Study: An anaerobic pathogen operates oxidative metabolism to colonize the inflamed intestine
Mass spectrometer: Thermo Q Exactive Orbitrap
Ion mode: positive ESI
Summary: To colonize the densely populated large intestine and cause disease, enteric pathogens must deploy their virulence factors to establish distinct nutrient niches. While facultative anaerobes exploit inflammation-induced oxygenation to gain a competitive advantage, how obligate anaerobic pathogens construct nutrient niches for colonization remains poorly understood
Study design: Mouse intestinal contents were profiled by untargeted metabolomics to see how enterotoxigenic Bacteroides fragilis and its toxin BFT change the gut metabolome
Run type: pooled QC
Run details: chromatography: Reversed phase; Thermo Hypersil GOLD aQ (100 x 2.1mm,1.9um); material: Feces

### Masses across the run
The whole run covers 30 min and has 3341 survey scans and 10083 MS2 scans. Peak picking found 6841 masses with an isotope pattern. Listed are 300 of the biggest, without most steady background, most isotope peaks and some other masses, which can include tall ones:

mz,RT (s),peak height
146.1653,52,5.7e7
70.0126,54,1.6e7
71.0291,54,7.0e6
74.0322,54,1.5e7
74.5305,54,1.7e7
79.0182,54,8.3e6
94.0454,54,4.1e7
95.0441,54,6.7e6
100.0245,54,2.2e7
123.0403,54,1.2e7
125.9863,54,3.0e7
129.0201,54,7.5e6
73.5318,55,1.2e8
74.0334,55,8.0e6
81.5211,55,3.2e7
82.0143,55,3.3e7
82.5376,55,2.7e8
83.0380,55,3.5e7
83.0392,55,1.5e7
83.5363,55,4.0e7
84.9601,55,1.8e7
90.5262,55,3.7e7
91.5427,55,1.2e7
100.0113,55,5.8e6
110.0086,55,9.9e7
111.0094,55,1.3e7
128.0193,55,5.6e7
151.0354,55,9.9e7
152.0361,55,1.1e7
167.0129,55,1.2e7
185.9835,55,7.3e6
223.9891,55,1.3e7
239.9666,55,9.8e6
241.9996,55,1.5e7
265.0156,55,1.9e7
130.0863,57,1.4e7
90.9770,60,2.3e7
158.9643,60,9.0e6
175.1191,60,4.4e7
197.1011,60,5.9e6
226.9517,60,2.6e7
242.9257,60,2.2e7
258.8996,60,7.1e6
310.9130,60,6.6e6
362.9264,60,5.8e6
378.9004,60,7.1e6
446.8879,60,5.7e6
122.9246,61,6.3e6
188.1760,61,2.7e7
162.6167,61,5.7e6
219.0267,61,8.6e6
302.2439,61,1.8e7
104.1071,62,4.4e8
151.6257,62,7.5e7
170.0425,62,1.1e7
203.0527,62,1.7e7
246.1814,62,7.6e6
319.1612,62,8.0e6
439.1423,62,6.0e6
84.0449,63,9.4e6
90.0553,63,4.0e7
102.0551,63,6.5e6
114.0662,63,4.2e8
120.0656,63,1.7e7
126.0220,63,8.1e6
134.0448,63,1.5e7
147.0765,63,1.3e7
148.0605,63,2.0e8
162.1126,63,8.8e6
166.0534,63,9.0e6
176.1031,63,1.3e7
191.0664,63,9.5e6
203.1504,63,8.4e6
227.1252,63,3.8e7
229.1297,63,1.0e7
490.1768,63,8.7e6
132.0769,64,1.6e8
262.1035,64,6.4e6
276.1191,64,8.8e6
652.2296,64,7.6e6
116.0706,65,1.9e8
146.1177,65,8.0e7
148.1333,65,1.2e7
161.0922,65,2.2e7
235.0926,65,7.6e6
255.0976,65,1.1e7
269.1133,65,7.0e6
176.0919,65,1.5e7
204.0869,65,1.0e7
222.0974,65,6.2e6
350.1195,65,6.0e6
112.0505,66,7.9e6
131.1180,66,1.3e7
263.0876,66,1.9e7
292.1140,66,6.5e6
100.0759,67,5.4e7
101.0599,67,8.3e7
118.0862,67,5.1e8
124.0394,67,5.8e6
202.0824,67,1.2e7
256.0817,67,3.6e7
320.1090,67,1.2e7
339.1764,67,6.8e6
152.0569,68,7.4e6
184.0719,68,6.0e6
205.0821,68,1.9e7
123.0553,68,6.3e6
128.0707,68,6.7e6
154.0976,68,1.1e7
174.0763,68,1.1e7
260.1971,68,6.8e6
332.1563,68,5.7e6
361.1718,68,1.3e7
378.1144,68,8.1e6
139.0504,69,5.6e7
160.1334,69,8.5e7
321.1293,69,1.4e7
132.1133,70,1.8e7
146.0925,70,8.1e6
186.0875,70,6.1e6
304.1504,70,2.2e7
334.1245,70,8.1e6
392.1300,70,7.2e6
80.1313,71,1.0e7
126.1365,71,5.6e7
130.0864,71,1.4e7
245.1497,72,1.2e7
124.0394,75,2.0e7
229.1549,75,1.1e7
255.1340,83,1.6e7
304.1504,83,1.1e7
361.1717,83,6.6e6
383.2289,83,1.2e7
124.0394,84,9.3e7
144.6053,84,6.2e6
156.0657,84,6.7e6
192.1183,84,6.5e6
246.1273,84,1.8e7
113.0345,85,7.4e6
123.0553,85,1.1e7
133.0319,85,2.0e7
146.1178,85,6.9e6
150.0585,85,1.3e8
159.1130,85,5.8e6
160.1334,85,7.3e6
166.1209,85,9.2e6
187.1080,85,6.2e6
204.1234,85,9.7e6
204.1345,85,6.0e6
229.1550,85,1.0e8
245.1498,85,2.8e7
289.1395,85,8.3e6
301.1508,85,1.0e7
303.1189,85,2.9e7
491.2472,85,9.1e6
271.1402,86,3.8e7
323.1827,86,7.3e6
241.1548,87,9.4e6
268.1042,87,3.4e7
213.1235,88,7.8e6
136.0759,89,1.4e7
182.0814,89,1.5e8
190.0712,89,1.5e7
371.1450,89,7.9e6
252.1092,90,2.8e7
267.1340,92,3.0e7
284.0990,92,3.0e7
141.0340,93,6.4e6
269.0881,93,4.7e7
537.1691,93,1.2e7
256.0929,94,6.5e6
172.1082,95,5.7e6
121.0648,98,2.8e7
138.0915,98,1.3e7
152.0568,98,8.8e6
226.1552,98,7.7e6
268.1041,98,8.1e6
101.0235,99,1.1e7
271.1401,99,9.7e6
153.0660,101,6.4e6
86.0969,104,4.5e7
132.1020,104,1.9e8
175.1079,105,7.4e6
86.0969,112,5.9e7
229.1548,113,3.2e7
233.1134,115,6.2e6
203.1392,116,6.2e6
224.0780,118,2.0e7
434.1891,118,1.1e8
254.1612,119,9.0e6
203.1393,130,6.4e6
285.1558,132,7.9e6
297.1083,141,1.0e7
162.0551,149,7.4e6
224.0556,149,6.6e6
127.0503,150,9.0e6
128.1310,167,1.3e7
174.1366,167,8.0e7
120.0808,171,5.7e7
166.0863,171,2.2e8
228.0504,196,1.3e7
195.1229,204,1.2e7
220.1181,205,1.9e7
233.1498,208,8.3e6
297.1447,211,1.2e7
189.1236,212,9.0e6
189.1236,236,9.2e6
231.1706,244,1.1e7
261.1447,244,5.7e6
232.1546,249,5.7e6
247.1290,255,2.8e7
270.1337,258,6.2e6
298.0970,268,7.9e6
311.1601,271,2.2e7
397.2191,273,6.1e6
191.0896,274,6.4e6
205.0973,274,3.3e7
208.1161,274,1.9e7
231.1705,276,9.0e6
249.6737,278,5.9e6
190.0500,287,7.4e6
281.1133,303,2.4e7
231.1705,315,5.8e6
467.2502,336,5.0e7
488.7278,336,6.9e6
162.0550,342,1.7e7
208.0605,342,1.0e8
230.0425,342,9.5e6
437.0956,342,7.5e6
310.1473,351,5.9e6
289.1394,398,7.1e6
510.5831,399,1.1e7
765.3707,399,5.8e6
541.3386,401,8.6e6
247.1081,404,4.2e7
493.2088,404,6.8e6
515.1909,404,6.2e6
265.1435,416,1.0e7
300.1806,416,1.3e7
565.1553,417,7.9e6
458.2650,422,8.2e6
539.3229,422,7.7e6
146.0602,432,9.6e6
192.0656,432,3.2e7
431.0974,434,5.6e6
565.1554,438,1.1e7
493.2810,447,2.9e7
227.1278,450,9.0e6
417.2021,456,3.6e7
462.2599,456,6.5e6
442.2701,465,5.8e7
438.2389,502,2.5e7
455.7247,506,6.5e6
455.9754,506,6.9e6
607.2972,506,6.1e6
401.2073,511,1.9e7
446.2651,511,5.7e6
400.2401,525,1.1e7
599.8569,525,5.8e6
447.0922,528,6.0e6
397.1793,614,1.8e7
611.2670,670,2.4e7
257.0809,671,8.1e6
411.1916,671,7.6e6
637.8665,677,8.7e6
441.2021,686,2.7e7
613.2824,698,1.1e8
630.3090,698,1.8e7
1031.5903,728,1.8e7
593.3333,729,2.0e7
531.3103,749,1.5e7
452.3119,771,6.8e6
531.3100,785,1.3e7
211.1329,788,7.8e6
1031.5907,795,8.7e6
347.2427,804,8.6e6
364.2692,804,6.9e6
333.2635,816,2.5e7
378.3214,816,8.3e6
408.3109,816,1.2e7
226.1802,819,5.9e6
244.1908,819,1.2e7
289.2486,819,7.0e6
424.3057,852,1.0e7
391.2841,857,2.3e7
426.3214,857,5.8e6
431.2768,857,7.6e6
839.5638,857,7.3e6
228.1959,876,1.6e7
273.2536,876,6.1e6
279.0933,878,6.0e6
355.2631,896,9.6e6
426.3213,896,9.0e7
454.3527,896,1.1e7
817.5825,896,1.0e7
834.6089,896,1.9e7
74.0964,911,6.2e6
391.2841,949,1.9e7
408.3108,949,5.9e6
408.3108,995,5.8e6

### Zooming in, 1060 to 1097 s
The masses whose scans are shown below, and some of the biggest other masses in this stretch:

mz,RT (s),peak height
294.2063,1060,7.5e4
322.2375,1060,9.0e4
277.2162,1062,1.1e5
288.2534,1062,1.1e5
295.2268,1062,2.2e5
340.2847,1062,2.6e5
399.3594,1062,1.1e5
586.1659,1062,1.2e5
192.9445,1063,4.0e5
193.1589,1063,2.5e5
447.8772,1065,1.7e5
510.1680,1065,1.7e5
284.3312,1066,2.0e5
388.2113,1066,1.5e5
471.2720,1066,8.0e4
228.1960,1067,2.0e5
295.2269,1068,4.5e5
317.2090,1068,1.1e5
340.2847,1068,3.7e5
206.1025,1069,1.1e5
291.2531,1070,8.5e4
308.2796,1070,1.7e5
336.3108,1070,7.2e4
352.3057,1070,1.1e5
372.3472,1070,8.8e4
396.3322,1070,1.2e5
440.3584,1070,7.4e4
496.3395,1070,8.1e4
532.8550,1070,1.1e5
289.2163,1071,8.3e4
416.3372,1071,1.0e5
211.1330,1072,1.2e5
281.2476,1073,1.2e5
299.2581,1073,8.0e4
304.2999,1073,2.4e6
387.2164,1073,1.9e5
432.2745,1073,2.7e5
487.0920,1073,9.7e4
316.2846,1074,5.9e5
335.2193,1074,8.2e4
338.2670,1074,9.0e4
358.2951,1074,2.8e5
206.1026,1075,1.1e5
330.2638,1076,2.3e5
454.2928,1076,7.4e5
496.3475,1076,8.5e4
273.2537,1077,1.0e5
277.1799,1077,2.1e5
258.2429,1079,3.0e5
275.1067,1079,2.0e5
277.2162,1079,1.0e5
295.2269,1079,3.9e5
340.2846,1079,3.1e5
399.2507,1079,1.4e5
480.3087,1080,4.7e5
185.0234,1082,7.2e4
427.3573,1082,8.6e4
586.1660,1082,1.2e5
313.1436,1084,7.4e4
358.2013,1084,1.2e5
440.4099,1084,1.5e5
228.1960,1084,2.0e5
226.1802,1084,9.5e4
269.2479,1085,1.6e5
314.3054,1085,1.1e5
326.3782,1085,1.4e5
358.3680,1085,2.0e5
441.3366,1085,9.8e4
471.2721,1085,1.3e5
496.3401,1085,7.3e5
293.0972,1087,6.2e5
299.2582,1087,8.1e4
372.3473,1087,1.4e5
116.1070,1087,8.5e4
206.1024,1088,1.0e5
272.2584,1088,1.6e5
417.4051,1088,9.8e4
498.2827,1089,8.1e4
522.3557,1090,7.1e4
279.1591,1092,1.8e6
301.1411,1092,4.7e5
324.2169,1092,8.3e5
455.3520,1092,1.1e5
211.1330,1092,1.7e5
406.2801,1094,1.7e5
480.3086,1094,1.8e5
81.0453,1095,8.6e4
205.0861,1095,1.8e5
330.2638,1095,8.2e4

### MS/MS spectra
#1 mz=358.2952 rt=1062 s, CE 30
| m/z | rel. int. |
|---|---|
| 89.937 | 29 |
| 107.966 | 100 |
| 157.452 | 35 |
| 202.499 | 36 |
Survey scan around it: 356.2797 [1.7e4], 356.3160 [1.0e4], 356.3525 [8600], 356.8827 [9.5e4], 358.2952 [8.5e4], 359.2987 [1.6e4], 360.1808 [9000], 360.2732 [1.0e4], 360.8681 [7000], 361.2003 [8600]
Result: Ion formula probably C20H40NO4+. This ion alone may not settle the call. Some main peaks are unassigned, so the spectrum may be mixed.

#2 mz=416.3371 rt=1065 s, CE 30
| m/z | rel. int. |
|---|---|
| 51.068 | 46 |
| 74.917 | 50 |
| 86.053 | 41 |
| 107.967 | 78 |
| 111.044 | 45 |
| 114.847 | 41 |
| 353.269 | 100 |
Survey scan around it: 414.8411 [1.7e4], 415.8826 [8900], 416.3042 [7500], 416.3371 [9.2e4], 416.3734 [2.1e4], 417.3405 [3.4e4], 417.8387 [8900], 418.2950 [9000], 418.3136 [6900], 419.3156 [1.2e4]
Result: Ion formula probably C23H46NO5+. Some main peaks are unassigned, so the spectrum may be mixed.

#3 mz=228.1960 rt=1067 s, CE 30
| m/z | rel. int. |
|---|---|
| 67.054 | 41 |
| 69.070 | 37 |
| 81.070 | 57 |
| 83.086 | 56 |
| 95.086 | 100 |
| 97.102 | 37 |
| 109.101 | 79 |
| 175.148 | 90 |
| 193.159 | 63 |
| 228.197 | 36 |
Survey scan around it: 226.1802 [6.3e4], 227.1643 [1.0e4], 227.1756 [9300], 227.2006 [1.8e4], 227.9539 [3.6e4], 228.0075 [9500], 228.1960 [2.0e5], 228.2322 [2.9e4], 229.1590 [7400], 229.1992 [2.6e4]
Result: Ion formula C13H26NO2+; adduct and structure open. (p = 1.00). Likely class: Fatty Acyls.
Annotated peaks:
  67.054: C5H7+
  69.070: C5H9+
  81.070: C6H9+
  83.086: C6H11+
  95.086: C7H11+
  97.102: C7H13+
  109.101: C8H13+
  175.148: C13H19+
  193.159: C13H21O+
  228.197: C13H26NO2+ (precursor)

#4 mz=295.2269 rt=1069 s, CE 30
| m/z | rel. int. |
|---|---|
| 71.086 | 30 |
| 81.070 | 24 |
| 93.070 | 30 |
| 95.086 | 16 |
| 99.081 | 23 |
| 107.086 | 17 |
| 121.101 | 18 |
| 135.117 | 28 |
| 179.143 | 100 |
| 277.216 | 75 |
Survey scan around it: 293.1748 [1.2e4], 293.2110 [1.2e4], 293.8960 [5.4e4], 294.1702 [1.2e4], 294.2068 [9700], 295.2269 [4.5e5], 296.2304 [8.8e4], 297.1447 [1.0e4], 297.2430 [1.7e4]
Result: Ion formula C18H31O3+; adduct and structure open. (p = 1.00).
Annotated peaks:
  71.086: C5H11+
  81.070: C6H9+
  93.070: C7H9+
  95.086: C7H11+
  99.081: C6H11O+
  107.086: C8H11+
  121.101: C9H13+
  135.117: C10H15+
  179.143: C12H19O+
  277.216: C18H29O2+

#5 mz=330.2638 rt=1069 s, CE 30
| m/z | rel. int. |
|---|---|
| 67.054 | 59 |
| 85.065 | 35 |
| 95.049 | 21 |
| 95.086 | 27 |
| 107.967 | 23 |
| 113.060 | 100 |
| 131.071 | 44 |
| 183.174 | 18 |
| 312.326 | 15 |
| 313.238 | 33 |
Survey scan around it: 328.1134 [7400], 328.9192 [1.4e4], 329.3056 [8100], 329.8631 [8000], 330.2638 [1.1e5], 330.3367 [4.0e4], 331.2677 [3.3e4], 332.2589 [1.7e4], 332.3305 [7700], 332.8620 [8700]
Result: Ion formula C18H36NO4+; adduct and structure open. (p = 0.99).
Annotated peaks:
  67.054: C5H7+
  85.065: C5H9O+
  95.049: C6H7O+
  95.086: C7H11+
  113.060: C6H9O2+
  131.071: C6H11O3+
  313.238: C18H33O4+

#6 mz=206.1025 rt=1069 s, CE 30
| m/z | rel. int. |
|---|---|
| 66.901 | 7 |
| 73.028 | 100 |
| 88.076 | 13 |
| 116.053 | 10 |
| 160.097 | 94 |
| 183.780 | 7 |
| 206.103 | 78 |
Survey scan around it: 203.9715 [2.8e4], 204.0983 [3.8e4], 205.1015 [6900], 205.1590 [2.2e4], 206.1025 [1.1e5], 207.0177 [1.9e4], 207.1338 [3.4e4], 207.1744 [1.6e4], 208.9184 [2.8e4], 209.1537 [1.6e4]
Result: Likely formula C8H15NO5 ([M+H]+, ion C8H16NO5+). (p = 0.88).
Annotated peaks:
  73.028: C3H5O2+
  88.076: C4H10NO+
  160.097: C7H14NO3+
  206.103: C8H16NO5+ (precursor)
Chance of each structure for C8H15NO5 [M+H]+:
  O=COCCN(CCO)CCOC=O (in silico) (0.12)
  other (0.88)

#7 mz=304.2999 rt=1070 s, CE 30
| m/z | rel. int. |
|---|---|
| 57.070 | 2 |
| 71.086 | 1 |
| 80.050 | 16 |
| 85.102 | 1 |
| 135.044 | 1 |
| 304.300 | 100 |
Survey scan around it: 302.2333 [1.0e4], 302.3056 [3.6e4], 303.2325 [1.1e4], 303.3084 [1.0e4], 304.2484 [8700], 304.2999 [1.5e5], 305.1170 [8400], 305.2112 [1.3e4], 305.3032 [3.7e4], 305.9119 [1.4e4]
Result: Ion formula C21H38N+; adduct and structure open. (p = 1.00). Likely class: Pyridines and derivatives.
Annotated peaks:
  57.070: C4H9+
  71.086: C5H11+
  80.050: C5H6N+
  85.102: C6H13+
  304.300: C21H38N+ (precursor)

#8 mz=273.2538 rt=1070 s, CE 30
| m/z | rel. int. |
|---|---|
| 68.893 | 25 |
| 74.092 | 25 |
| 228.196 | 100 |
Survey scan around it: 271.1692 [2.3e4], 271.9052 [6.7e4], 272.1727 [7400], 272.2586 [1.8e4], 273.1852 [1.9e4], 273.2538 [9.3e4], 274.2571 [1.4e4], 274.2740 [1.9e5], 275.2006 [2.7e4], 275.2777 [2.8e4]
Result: Ion formula C15H33N2O2+; adduct and structure open. (p = 0.92).
Annotated peaks:
  228.196: C13H26NO2+

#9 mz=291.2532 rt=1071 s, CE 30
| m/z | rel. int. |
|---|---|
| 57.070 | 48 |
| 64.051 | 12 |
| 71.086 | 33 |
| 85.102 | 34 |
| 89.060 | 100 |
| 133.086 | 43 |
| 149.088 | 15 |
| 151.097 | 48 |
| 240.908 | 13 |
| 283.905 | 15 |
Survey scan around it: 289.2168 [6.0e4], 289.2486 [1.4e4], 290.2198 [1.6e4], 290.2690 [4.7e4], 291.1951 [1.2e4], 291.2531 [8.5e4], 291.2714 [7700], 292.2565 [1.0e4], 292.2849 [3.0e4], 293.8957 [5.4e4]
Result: Ion formula C16H35O4+; adduct and structure open. (p = 1.00). Likely class: Organooxygen compounds.
Annotated peaks:
  57.070: C4H9+
  71.086: C5H11+
  85.102: C6H13+
  151.097: C6H15O4+

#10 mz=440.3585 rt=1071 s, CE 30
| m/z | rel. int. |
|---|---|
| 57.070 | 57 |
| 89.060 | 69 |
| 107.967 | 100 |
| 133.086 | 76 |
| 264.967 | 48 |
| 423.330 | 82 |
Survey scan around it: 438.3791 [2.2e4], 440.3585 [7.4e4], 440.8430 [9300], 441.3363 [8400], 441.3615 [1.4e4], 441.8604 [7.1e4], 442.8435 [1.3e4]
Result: Ion formula probably C22H50NO7+.

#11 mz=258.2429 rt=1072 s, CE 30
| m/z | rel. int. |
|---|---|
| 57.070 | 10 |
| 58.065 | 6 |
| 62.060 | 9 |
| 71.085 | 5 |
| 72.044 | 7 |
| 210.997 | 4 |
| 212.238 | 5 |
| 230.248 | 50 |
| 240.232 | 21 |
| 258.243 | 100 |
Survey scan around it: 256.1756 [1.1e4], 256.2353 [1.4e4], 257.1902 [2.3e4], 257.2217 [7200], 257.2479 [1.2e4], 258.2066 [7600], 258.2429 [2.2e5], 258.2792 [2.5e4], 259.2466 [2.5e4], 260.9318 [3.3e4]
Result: Likely formula C15H31NO2 ([M+H]+, ion C15H32NO2+). (p = 0.93).
Annotated peaks:
  57.070: C4H9+
  58.065: C3H8N+
  62.060: C2H8NO+
  71.085: C5H11+
  72.044: C3H6NO+
  212.238: C14H30N+
  230.248: C14H32NO+
  240.232: C15H30NO+
  258.243: C15H32NO2+ (precursor)
Chance of each structure for C15H31NO2 [M+H]+:
  CCCCCCCCCCCCN(C=O)CCO (in silico) (0.20)
  other (0.80)

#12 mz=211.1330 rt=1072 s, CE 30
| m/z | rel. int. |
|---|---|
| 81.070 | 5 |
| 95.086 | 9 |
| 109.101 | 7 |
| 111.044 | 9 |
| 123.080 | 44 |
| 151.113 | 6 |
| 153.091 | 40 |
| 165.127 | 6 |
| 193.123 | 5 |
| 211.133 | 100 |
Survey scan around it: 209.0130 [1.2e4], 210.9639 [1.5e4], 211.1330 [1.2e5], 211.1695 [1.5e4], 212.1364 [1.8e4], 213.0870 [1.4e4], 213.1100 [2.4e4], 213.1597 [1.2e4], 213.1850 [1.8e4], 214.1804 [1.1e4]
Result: Ion formula C12H19O3+; adduct and structure open. (p = 1.00).
Annotated peaks:
  81.070: C6H9+
  95.086: C7H11+
  109.101: C8H13+
  111.044: C6H7O2+
  123.080: C8H11O+
  151.113: C10H15O+
  153.091: C9H13O2+
  165.127: C11H17O+
  193.123: C12H17O2+
  211.133: C12H19O3+ (precursor)

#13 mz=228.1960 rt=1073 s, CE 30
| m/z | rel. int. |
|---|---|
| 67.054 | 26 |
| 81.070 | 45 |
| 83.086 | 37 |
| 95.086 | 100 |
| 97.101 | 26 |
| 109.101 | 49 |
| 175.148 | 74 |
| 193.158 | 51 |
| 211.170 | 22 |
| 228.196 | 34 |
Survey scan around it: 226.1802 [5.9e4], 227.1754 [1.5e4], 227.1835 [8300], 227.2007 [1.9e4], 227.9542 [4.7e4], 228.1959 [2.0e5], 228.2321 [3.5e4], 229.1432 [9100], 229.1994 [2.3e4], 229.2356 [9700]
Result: Ion formula C13H26NO2+; adduct and structure open. (p = 1.00).
Annotated peaks:
  67.054: C5H7+
  81.070: C6H9+
  83.086: C6H11+
  95.086: C7H11+
  97.101: C7H13+
  109.101: C8H13+
  175.148: C13H19+
  193.158: C13H21O+
  211.170: C13H23O2+
  228.196: C13H26NO2+ (precursor)

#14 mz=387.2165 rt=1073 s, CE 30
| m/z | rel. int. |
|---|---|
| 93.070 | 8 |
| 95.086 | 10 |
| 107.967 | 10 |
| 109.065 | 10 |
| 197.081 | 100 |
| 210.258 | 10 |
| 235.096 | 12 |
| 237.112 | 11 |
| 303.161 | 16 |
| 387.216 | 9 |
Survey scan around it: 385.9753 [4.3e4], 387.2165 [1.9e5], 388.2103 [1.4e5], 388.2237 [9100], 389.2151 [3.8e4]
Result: Small ions: 95.086 C7H11+, 93.070 C7H9+.

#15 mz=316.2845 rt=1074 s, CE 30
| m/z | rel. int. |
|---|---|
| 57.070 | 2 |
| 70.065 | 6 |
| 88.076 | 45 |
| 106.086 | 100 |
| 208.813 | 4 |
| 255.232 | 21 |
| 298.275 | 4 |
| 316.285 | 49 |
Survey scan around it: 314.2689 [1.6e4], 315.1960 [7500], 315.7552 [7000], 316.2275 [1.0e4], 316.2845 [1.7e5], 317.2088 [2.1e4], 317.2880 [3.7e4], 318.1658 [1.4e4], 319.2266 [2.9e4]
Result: [M+H]+ of C18H37NO3; a weak lead is N,N-bis(2-hydroxyethyl)tetradecanamide, CCCCCCCCCCCCCC(=O)N(CCO)CCO or something close to it. (p = 0.62). Likely class: Fatty Acyls.
Annotated peaks:
  70.065: C4H8N+
  88.076: C4H10NO+
  106.086: C4H12NO2+
  255.232: C16H31O2+
  298.275: C18H36NO2+
  316.285: C18H38NO3+ (precursor)

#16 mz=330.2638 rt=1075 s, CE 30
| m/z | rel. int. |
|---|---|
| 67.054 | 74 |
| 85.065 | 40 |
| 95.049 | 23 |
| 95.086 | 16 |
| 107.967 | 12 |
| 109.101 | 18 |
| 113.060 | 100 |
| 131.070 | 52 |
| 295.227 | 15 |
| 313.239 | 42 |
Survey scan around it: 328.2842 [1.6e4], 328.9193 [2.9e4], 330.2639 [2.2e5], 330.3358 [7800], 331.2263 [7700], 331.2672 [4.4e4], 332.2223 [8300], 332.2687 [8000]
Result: Ion formula C18H36NO4+; adduct and structure open. (p = 0.99).
Annotated peaks:
  67.054: C5H7+
  85.065: C5H9O+
  95.049: C6H7O+
  95.086: C7H11+
  109.101: C8H13+
  113.060: C6H9O2+
  131.070: C6H11O3+
  295.227: C18H31O3+
  313.239: C18H33O4+

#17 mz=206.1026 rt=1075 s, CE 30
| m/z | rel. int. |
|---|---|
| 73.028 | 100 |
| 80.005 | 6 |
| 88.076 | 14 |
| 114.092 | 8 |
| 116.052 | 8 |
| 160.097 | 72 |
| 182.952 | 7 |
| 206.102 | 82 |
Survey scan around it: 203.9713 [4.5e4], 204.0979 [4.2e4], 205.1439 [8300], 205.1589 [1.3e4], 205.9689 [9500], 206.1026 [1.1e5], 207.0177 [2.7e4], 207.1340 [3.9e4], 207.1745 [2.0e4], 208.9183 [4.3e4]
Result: Likely formula C8H15NO5 ([M+H]+, ion C8H16NO5+). (p = 0.89). Likely class: Carboxylic acids and derivatives.
Annotated peaks:
  73.028: C3H5O2+
  88.076: C4H10NO+
  114.092: C6H12NO+
  160.097: C7H14NO3+
  206.102: C8H16NO5+ (precursor)
Chance of each structure for C8H15NO5 [M+H]+:
  O=COCCN(CCO)CCOC=O (in silico) (0.12)
  other (0.88)

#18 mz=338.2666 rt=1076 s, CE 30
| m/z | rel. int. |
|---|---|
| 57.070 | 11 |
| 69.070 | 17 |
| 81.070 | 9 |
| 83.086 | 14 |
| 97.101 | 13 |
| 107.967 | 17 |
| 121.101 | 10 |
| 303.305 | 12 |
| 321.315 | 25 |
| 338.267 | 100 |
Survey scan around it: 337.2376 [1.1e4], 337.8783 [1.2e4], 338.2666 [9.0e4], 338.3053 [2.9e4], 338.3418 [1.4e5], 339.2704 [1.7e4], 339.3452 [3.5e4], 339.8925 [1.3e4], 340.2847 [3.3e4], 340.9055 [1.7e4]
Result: Appears at about the same time as scan 15, and the two masses fit one molecule, C18H37NO3, as [M+H]+ there and [M+Na]+ here. The ion is then C18H37NNaO3+.
Annotated peaks:
  57.070: C4H9+
  69.070: C5H9+
  81.070: C6H9+
  83.086: C6H11+
  97.101: C7H13+
  121.101: C9H13+
  338.267: C18H37NNaO3+ (precursor)

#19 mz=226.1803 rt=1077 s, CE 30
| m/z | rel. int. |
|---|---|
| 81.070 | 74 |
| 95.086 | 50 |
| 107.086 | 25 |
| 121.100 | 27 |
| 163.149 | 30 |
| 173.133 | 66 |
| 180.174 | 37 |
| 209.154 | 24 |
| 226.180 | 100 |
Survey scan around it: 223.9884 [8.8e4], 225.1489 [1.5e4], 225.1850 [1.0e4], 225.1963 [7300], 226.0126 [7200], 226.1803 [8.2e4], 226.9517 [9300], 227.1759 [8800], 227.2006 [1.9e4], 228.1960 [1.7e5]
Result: Ion formula C13H24NO2+; adduct and structure open. (p = 0.98).
Annotated peaks:
  81.070: C6H9+
  95.086: C7H11+
  107.086: C8H11+
  163.149: C12H19+
  173.133: C13H17+
  180.174: C12H22N+
  209.154: C13H21O2+
  226.180: C13H24NO2+ (precursor)

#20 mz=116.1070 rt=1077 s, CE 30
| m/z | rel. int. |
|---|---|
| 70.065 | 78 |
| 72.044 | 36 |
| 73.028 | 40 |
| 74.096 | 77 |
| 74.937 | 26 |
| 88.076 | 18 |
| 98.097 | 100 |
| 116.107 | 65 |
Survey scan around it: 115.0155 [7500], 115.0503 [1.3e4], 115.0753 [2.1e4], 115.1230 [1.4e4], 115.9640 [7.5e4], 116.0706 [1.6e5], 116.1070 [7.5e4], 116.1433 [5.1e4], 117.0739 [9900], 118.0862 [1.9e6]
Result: Ion formula C6H14NO+; adduct and structure open. (p = 1.00).
Annotated peaks:
  70.065: C4H8N+
  72.044: C3H6NO+
  74.096: C4H12N+
  88.076: C4H10NO+
  98.097: C6H12N+
  116.107: C6H14NO+ (precursor)

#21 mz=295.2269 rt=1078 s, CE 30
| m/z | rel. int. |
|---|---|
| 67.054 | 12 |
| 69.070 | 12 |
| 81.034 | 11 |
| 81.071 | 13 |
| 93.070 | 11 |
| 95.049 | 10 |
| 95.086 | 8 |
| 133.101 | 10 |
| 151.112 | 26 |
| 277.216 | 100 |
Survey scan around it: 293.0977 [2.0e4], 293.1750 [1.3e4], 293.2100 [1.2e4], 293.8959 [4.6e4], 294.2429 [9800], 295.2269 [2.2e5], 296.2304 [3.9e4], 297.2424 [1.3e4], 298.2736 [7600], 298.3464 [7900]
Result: Ion formula C18H31O3+; adduct and structure open. (p = 1.00). Likely class: Fatty Acyls.
Annotated peaks:
  67.054: C5H7+
  69.070: C5H9+
  81.034: C5H5O+
  81.071: C6H9+
  93.070: C7H9+
  95.049: C6H7O+
  95.086: C7H11+
  133.101: C10H13+
  151.112: C10H15O+
  277.216: C18H29O2+

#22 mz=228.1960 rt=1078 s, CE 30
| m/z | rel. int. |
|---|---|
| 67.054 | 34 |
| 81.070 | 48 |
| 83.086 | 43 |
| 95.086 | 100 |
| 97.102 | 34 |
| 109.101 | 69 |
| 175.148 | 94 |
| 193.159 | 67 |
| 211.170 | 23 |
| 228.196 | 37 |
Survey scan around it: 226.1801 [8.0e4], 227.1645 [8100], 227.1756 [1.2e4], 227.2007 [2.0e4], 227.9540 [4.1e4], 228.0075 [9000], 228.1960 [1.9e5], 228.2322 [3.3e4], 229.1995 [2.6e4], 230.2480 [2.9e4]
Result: Ion formula C13H26NO2+; adduct and structure open. (p = 1.00). Likely class: Fatty Acyls.
Annotated peaks:
  67.054: C5H7+
  81.070: C6H9+
  83.086: C6H11+
  95.086: C7H11+
  97.102: C7H13+
  109.101: C8H13+
  175.148: C13H19+
  193.159: C13H21O+
  211.170: C13H23O2+
  228.196: C13H26NO2+ (precursor)

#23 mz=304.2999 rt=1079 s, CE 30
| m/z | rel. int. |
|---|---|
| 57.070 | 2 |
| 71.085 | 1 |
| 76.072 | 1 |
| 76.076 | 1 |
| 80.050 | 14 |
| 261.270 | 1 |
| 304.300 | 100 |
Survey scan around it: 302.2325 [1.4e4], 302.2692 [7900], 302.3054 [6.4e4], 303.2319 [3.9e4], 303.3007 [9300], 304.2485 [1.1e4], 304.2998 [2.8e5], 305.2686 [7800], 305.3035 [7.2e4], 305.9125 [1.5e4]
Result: Ion formula C21H38N+; adduct and structure open. (p = 1.00). Likely class: Pyridines and derivatives.
Annotated peaks:
  57.070: C4H9+
  71.085: C5H11+
  80.050: C5H6N+
  304.300: C21H38N+ (precursor)

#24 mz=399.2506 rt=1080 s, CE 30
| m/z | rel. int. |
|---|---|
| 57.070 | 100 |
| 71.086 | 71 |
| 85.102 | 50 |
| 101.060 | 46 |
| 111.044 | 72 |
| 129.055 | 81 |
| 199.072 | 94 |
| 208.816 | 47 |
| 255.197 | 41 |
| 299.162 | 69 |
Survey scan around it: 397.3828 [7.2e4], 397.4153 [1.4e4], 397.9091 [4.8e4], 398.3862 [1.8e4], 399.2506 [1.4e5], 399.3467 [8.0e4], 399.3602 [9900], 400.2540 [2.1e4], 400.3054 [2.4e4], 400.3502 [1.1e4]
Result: Best structure, with high confidence: Tri(butoxyethyl)phosphate, CCCCOCCOP(=O)(OCCOCCCC)OCCOCCCC (C18H39O7P, [M+H]+). This scan alone may not settle the call. (p = 0.91).
Annotated peaks:
  57.070: C4H9+ from *CCCC
  71.086: C5H11+
  85.102: C6H13+
  101.060: C5H9O2+
  111.044: C6H7O2+
  129.055: C6H9O3+
  199.072: C6H16O5P+
  299.162: C12H28O6P+ from *OP(=O)(OCCOCCCC)OCCOCCCC
Chance of each structure for C18H39O7P [M+H]+:
  Tri(butoxyethyl)phosphate, CCCCOCCOP(=O)(OCCOCCCC)OCCOCCCC (0.91)
  other (0.09)

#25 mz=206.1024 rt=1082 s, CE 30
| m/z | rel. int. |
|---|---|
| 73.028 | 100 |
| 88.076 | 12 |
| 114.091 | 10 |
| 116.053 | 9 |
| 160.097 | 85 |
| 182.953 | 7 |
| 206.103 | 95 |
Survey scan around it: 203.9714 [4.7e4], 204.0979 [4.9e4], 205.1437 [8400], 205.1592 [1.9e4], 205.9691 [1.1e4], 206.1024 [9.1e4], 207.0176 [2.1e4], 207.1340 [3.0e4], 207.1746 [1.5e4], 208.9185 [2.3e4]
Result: Likely formula C8H15NO5 ([M+H]+, ion C8H16NO5+). (p = 0.89).
Annotated peaks:
  73.028: C3H5O2+
  88.076: C4H10NO+
  114.091: C6H12NO+
  160.097: C7H14NO3+
  206.103: C8H16NO5+ (precursor)
Chance of each structure for C8H15NO5 [M+H]+:
  O=COCCN(CCO)CCOC=O (in silico) (0.12)
  other (0.88)

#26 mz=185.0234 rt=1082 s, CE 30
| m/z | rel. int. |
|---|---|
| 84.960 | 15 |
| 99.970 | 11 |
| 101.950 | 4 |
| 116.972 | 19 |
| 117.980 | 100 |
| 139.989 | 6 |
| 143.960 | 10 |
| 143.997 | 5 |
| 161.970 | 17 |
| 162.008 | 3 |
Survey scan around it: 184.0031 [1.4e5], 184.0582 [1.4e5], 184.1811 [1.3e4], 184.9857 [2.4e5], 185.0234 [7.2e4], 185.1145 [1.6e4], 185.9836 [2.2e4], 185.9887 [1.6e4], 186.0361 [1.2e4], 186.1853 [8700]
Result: Reads as inorganic or metal-containing ion. (p = 0.80) The spectrum may be mixed.

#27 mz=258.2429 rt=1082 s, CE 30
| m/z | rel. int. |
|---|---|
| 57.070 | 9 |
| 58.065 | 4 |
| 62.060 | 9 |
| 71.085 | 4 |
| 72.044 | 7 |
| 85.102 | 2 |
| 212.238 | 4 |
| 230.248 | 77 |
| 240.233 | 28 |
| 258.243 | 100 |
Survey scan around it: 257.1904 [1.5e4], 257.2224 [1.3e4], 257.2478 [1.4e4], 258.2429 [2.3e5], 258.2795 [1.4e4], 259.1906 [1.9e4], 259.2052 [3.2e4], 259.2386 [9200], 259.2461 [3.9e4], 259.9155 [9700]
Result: Likely formula C15H31NO2 ([M+H]+, ion C15H32NO2+). (p = 0.93). Likely class: Carboxylic acids and derivatives.
Annotated peaks:
  57.070: C4H9+
  58.065: C3H8N+
  62.060: C2H8NO+
  71.085: C5H11+
  72.044: C3H6NO+
  212.238: C14H30N+
  230.248: C14H32NO+
  240.233: C15H30NO+
  258.243: C15H32NO2+ (precursor)
Chance of each structure for C15H31NO2 [M+H]+:
  CCCCCCCCCCCCN(C=O)CCO (in silico) (0.20)
  other (0.80)

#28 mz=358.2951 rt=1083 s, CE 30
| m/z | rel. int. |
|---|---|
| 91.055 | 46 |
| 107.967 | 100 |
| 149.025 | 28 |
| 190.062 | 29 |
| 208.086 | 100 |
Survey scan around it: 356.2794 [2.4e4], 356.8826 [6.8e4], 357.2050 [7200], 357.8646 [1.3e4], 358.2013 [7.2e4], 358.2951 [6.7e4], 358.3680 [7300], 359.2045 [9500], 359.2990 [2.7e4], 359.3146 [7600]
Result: Ion formula probably C20H40NO4+. This ion alone may not settle the call. The spectrum may be mixed.

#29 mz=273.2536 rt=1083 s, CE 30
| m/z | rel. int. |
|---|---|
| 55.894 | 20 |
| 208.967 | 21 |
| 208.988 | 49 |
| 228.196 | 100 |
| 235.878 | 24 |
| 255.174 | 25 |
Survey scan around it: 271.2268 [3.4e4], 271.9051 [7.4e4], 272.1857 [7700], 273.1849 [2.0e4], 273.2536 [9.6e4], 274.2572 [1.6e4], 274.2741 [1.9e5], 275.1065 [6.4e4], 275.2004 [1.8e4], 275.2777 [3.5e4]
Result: Ion formula probably C15H33N2O2+.

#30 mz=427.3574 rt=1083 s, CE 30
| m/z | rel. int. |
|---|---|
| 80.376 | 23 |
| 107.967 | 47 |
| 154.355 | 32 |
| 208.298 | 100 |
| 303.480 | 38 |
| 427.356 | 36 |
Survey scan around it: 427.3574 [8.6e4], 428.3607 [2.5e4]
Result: Ion formula C29H47O2+; adduct and structure open. This scan alone may not settle the call. Some main peaks are unassigned, so the spectrum may be mixed.

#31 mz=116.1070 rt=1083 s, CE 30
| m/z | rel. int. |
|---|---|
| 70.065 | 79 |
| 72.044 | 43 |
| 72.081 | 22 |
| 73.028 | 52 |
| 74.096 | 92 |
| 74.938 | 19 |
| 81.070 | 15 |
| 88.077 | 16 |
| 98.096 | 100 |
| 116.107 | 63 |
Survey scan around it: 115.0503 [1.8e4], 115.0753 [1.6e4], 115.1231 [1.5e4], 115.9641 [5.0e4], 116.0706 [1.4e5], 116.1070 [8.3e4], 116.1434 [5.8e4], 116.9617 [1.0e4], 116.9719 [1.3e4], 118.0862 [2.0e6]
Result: Ion formula C6H14NO+; adduct and structure open. (p = 1.00).
Annotated peaks:
  70.065: C4H8N+
  72.044: C3H6NO+
  72.081: C4H10N+
  74.096: C4H12N+
  81.070: C6H9+
  88.077: C4H10NO+
  98.096: C6H12N+
  116.107: C6H14NO+ (precursor)

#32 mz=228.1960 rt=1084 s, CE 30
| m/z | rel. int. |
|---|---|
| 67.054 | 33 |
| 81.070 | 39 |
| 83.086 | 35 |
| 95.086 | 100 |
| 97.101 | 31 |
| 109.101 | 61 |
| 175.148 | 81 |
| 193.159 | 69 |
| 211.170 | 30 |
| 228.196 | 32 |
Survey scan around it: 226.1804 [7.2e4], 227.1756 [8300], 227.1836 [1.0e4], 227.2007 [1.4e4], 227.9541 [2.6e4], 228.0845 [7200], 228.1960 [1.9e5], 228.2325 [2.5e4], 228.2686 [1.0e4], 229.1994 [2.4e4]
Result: Ion formula C13H26NO2+; adduct and structure open. (p = 1.00). Likely class: Fatty Acyls.
Annotated peaks:
  67.054: C5H7+
  81.070: C6H9+
  83.086: C6H11+
  95.086: C7H11+
  97.101: C7H13+
  109.101: C8H13+
  175.148: C13H19+
  193.159: C13H21O+
  211.170: C13H23O2+
  228.196: C13H26NO2+ (precursor)

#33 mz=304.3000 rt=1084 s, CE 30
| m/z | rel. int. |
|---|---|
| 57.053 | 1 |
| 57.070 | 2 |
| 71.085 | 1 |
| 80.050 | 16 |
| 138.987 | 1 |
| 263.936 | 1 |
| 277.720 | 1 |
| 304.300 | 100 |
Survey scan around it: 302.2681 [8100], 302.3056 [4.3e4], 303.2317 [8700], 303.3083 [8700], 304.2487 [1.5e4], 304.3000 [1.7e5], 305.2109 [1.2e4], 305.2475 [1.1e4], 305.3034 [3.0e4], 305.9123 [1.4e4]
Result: Cetylpyridinium, CCCCCCCCCCCCCCCC[n+]1ccccc1 or a close isomer (C21H38N, [M]+). (p = 0.96). Likely class: Pyridines and derivatives.
Annotated peaks:
  57.070: C4H9+
  71.085: C5H11+
  80.050: C5H6N+
  304.300: C21H38N+ (precursor)

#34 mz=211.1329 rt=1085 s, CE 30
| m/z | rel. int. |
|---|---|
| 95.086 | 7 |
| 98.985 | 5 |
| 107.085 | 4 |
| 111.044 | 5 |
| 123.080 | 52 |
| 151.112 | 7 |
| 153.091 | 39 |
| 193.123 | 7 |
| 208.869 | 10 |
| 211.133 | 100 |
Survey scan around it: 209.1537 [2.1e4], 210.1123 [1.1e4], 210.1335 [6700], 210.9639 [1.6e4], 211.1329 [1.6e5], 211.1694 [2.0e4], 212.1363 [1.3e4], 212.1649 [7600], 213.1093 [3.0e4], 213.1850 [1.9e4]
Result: Ion formula C12H19O3+; adduct and structure open. (p = 1.00).
Annotated peaks:
  95.086: C7H11+
  107.085: C8H11+
  111.044: C6H7O2+
  123.080: C8H11O+
  151.112: C10H15O+
  153.091: C9H13O2+
  193.123: C12H17O2+
  211.133: C12H19O3+ (precursor)

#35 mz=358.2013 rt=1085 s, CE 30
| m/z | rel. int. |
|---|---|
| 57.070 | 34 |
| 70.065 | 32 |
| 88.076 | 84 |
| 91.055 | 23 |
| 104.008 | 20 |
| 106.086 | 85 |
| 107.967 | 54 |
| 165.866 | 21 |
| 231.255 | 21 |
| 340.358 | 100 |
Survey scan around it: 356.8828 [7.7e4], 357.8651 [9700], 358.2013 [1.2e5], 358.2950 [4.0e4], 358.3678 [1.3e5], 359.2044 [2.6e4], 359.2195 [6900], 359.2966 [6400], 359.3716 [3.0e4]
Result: Small ions: 106.086 C4H12NO2+, 91.055 C7H7+, 88.076 C4H10NO+, 70.065 C4H8N+, 57.070 C4H9+. Often a marker: 91.055 (benzyl or tropylium), 70.065 (proline immonium); isomers are possible. The spectrum may be mixed.

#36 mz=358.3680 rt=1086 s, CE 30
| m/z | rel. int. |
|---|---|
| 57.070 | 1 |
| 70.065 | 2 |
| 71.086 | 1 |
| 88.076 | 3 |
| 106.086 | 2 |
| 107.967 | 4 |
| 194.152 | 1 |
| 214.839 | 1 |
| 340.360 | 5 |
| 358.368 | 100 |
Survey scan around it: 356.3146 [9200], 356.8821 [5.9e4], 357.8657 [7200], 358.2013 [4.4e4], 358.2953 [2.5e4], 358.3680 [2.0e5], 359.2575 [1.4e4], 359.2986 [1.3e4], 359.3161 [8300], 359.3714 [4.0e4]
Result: Ion formula C22H48NO2+; adduct and structure open.

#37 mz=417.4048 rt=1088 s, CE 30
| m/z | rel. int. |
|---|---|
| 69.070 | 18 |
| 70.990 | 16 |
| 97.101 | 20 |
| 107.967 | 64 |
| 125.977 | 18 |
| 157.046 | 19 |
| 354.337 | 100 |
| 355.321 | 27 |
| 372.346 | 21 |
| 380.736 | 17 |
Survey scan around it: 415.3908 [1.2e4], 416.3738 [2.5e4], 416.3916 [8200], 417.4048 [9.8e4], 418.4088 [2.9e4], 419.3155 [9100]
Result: Neutral losses: C2H7N to 372.346. Small ions: 97.101 C7H13+, 69.070 C5H9+.

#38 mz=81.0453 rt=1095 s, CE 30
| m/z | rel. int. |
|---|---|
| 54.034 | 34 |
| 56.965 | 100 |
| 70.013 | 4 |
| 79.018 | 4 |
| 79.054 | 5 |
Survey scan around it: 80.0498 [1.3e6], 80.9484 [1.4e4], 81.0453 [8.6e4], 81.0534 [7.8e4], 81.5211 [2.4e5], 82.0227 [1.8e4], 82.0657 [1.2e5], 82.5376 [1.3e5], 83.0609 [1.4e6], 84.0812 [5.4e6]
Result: Neutral losses: HCN to 54.034. Small ions: 54.034 C3H4N+. The spectrum may be mixed.

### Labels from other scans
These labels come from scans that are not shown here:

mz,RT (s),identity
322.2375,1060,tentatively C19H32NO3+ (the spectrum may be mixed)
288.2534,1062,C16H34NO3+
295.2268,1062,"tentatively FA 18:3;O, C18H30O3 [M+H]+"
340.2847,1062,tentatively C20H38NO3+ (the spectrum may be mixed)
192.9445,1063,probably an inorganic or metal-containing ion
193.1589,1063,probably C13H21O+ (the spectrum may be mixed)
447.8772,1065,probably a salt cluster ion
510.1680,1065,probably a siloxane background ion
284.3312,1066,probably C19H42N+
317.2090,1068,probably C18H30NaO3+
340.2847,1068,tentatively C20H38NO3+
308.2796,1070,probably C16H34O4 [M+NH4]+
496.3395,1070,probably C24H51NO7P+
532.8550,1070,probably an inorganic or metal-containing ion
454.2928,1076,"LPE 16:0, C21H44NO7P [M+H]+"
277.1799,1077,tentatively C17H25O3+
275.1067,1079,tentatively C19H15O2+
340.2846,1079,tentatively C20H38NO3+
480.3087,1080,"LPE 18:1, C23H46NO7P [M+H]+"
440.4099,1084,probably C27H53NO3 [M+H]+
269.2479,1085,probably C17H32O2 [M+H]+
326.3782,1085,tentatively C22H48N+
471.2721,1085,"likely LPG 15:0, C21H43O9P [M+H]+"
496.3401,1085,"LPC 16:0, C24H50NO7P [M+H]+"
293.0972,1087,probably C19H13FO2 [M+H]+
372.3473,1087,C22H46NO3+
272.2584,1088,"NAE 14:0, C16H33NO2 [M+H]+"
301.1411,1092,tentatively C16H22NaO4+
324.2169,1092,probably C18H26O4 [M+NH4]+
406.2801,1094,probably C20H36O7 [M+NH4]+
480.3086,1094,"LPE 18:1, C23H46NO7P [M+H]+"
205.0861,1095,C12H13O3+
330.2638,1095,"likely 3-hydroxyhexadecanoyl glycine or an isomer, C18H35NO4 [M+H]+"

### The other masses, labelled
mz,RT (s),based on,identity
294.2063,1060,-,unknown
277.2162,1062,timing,probably [M+H-H2O]+ of the molecule that gives 295.2268 (tentatively FA 18:3;O)
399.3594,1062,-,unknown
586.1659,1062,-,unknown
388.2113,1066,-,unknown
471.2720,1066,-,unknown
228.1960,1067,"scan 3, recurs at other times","C13H26NO2+ (perhaps background, or a peak's tail)"
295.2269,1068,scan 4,C18H31O3+
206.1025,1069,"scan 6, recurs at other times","probably C8H15NO5 [M+H]+ (perhaps background, or a peak's tail)"
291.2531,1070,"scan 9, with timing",probably [M+H]+ of the molecule that gives 308.2796 (C16H34O4)
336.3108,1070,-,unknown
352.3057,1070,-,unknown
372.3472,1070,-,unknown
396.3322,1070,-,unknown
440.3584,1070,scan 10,tentatively C22H50NO7+
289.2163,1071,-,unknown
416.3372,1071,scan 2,tentatively C23H46NO5+ (the spectrum may be mixed)
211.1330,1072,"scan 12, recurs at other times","C12H19O3+ (perhaps background, or a peak's tail)"
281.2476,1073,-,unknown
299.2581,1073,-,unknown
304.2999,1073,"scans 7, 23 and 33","Cetylpyridinium or an isomer, C21H38N [M]+, usually a lab contaminant"
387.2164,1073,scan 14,unknown
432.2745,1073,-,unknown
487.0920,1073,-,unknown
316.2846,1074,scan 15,"tentatively N,N-bis(2-hydroxyethyl)tetradecanamide or an isomer, C18H37NO3 [M+H]+, usually a lab contaminant"
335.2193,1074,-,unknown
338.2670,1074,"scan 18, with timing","probably [M+Na]+ of the molecule that gives 316.2846 (tentatively N,N-bis(2-hydroxyethyl)tetradecanamide or an isomer), usually a lab contaminant"
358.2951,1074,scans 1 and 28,tentatively C20H40NO4+ (the spectrum may be mixed)
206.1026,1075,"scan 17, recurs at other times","probably C8H15NO5 [M+H]+ (perhaps background, or a peak's tail)"
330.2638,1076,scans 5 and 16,C18H36NO4+
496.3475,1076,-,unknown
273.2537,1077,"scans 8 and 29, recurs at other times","C15H33N2O2+ (perhaps background, or a peak's tail)"
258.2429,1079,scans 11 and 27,probably C15H31NO2 [M+H]+
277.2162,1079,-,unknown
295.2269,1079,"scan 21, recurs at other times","C18H31O3+ (perhaps background, or a peak's tail)"
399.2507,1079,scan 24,"likely Tri(butoxyethyl)phosphate, C18H39O7P [M+H]+, usually a lab contaminant"
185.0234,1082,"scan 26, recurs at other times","probably an inorganic or metal-containing ion (perhaps background, or a peak's tail)"
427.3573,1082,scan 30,probably C29H47O2+ (the spectrum may be mixed)
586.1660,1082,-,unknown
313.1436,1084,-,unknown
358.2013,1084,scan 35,unknown
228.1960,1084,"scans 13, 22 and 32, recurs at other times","C13H26NO2+ (perhaps background, or a peak's tail)"
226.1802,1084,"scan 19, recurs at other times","C13H24NO2+ (perhaps background, or a peak's tail)"
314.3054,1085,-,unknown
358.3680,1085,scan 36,probably C22H48NO2+
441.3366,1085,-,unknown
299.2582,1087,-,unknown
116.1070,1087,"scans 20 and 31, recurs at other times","C6H14NO+ (perhaps background, or a peak's tail)"
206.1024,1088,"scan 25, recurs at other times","probably C8H15NO5 [M+H]+ (perhaps background, or a peak's tail)"
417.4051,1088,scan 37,unknown
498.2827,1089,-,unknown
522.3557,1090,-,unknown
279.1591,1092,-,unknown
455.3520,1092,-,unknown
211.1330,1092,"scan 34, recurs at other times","C12H19O3+ (perhaps background, or a peak's tail)"
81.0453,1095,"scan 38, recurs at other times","unknown (perhaps background, or a peak's tail)"

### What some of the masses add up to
- At 1062 s, 2 masses probably come from one molecule, tentatively FA 18:3;O (C18H30O3): 295.2268 [M+H]+ and 277.2162 [M+H-H2O]+.
- At 1070 s, 2 masses probably come from one molecule, C16H34O4: 308.2796 [M+NH4]+ and 291.2531 [M+H]+.
- At 1074 s, 2 masses probably come from one molecule, tentatively N,N-bis(2-hydroxyethyl)tetradecanamide or an isomer (C18H37NO3), usually a lab contaminant: 316.2846 [M+H]+ and 338.2670 [M+Na]+.